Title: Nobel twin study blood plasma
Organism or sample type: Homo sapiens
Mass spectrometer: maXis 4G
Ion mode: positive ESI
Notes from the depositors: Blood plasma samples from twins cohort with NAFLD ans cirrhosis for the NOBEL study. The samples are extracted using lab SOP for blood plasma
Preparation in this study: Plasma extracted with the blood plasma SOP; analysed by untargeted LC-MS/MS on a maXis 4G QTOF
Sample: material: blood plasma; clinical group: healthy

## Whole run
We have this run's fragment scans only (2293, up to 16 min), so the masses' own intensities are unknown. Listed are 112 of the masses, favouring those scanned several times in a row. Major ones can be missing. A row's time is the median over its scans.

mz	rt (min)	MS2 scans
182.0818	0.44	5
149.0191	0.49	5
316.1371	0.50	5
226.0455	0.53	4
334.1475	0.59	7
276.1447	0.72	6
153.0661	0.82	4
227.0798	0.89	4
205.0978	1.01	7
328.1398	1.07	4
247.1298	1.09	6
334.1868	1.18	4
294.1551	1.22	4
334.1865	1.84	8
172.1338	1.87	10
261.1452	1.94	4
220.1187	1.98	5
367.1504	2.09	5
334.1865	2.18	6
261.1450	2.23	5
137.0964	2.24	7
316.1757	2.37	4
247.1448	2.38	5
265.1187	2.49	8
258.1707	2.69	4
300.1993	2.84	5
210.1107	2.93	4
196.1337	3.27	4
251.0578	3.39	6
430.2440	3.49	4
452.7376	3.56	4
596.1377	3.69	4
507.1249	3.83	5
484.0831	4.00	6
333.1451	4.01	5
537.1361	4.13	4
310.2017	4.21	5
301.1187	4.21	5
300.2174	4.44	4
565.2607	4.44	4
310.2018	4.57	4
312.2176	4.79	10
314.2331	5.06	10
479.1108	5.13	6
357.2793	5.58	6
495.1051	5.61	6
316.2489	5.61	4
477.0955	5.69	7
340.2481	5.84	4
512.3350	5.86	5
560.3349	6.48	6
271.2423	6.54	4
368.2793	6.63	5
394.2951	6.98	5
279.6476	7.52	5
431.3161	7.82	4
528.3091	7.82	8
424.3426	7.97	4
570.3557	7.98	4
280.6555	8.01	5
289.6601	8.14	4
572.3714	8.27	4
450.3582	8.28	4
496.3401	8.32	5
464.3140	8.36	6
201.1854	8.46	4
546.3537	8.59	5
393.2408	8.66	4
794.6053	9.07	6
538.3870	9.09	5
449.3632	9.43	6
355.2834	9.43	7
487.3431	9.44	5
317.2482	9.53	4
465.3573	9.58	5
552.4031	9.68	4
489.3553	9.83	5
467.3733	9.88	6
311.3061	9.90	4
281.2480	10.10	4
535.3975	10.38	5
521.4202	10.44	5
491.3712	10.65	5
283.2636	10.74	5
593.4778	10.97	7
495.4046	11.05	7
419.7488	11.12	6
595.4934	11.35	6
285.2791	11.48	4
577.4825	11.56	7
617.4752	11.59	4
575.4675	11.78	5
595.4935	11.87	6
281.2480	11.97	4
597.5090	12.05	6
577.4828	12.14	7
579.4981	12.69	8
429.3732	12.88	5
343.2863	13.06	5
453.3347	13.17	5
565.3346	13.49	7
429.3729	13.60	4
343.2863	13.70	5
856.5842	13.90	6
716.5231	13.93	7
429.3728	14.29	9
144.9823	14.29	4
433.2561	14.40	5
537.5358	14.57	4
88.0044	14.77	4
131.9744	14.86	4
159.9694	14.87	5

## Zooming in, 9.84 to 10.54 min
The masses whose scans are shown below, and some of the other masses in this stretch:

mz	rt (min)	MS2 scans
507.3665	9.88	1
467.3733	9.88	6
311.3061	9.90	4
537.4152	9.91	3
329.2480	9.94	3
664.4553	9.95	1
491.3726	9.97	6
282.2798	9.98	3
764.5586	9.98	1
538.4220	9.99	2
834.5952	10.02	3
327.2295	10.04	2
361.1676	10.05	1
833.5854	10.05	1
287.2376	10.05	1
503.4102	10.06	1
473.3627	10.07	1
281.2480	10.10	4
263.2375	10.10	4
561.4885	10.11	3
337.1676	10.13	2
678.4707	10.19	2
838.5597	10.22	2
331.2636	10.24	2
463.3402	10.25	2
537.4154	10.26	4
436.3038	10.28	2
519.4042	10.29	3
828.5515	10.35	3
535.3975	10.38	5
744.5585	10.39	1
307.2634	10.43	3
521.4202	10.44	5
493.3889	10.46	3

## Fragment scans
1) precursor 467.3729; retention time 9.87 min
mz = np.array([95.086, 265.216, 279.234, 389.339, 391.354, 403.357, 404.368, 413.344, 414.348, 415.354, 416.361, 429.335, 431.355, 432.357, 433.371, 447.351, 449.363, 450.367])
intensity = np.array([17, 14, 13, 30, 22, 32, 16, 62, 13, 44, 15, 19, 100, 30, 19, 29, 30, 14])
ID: Best ion formula, uncertain: C28H51O5+.

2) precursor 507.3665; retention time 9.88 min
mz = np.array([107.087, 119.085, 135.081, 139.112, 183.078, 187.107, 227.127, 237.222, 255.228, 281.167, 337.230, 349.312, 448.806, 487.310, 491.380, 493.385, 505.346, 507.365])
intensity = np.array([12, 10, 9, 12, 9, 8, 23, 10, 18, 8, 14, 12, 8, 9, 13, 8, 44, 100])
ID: Low-mass fragments fit 139.112 C9H15O+, 135.081 C9H11O+, 119.085 C9H11+.

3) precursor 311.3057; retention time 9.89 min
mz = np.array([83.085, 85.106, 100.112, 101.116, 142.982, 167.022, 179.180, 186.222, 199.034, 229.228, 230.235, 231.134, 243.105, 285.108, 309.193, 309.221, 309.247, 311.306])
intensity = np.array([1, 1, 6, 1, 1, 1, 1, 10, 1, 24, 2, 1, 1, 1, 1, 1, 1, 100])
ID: Tentatively 1-cyclohexyl-3-dodecylurea, CCCCCCCCCCCCNC(=O)NC1CCCCC1 or a related isomer (C19H38N2O, [M+H]+). Confidence 0.66. Class: Organic carbonic acids and derivatives.
Peaks:
  83.085 C6H11+
  100.112 C6H14N+
  179.180 C13H23+ (C6H16N2O lost)
  186.222 C12H28N+ (C7H11NO lost)
  229.228 C13H29N2O+ (C6H10 lost)
  311.306 precursor

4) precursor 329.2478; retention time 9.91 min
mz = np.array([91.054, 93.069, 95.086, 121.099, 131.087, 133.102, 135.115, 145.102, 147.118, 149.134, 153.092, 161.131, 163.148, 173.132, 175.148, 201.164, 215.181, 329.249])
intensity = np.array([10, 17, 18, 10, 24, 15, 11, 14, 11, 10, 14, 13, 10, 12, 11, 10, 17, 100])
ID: Composition C22H33O2+; not identified further. This scan alone may not settle the call.

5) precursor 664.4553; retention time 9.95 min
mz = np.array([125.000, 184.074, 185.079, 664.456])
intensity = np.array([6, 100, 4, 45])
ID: Likely formula C34H66NO9P ([M+H]+, ion C34H67NO9P+). Confidence 0.83.
Peaks:
  125.000 C2H6O4P+
  184.074 C5H15NO4P+
  664.456 precursor

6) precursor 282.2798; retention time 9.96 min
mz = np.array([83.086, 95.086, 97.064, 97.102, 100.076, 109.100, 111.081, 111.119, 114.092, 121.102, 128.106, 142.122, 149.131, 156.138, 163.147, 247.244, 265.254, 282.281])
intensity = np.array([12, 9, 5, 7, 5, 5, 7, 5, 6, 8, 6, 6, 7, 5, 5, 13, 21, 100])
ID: Likely formula C18H35NO ([M+H]+, ion C18H36NO+). Confidence 0.87. Class: Fatty Acyls.
Peaks:
  83.086 C6H11+ (C12H25NO lost)
  95.086 C7H11+ (C11H25NO lost)
  97.102 C7H13+ (C11H23NO lost)
  100.076 C5H10NO+ (C13H26 lost)
  109.100 C8H13+ (C10H23NO lost)
  111.081 C7H11O+ (C11H25N lost)
  114.092 C6H12NO+ (C12H24 lost)
  121.102 C9H13+
  156.138 C9H18NO+ (C9H18 lost)
  265.254 C18H33O+ (NH3 lost)
  282.281 precursor

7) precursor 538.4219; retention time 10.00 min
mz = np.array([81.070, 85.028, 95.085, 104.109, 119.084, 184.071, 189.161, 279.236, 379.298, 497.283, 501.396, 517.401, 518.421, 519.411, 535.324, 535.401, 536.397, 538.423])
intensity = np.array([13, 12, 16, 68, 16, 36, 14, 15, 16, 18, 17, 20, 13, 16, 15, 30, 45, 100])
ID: Composition C28H61NO6P+; not identified further. This scan alone may not settle the call.

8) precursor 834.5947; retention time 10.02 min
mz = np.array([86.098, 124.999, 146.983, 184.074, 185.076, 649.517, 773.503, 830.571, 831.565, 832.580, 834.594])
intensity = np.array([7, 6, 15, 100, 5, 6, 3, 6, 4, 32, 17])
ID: Probably PC 40:7, C48H82NO8P, as [M+H]+. What was isolated is the M+2 isotope of that ion. Confidence 0.78.

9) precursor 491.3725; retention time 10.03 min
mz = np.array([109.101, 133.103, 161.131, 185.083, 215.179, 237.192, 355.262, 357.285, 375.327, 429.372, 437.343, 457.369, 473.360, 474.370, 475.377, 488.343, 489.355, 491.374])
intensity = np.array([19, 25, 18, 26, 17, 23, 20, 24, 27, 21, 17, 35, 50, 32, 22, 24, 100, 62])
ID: Best ion formula, uncertain: C30H51O5+.

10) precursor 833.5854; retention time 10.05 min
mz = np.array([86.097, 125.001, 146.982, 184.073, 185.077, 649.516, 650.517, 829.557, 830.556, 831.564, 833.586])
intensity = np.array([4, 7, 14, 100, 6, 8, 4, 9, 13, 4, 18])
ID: Probably PC 40:7, C48H82NO8P, as [M+H]+. What was isolated is the M+1 isotope of that ion. Confidence 0.74.

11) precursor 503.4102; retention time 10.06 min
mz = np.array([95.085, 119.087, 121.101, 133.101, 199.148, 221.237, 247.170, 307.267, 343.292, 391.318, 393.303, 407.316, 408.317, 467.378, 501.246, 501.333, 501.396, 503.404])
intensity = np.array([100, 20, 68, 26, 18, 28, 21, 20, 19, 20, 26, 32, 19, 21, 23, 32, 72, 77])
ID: Low-mass fragments fit 133.101 C10H13+, 121.101 C9H13+.

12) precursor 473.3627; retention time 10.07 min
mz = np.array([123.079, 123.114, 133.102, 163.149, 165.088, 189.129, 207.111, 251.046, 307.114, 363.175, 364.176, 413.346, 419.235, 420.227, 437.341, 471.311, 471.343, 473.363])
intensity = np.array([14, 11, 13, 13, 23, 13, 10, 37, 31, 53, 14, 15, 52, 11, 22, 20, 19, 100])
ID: Composition C30H49O4+; not identified further. Some main peaks are unassigned, so the spectrum may be mixed.

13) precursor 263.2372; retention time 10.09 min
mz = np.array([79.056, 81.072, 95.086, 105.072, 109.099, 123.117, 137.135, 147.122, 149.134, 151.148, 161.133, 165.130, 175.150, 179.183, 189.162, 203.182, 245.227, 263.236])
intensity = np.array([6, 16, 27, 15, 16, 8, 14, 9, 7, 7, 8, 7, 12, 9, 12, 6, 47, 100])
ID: Neutral losses: H2O to 245.227. Low-mass fragments fit 161.133 C12H17+, 151.148 C11H19+, 123.117 C9H15+, 95.086 C7H11+.

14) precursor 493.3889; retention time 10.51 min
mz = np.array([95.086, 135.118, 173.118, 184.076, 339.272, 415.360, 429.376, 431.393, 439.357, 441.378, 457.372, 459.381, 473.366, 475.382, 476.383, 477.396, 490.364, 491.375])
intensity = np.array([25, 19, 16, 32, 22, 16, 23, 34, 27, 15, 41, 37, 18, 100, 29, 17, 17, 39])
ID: Neutral losses: 3 H2O to 439.357. Low-mass fragments fit 173.118 C9H17O3+, 95.086 C7H11+.

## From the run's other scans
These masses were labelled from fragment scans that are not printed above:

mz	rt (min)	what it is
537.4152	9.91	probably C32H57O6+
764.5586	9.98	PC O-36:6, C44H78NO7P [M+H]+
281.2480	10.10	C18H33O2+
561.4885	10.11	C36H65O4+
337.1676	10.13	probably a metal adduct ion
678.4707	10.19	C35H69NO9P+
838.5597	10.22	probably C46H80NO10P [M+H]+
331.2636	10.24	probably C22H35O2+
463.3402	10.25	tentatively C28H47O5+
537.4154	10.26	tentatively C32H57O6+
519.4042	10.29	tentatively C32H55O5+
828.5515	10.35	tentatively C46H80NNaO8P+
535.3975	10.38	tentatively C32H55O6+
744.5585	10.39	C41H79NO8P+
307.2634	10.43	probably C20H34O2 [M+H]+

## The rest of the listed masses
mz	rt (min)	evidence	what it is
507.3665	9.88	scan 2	unknown
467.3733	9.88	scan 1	tentatively C28H51O5+
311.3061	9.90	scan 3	tentatively 1-cyclohexyl-3-dodecylurea or an isomer, C19H38N2O [M+H]+, usually a lab contaminant
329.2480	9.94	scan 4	probably C22H33O2+
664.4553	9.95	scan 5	probably C34H66NO9P [M+H]+
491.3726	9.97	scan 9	tentatively C30H51O5+
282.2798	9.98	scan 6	probably C18H35NO [M+H]+
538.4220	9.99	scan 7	probably C28H61NO6P+
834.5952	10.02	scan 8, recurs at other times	perhaps an isotope peak of C48H83NO8P+ (perhaps background, or a peak's tail)
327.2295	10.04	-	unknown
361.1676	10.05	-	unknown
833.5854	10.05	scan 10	perhaps an isotope peak of C48H83NO8P+
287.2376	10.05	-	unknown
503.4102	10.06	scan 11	unknown
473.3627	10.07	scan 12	probably C30H49O4+ (the spectrum may be mixed)
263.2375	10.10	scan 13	unknown
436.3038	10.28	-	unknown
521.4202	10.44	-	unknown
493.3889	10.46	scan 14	unknown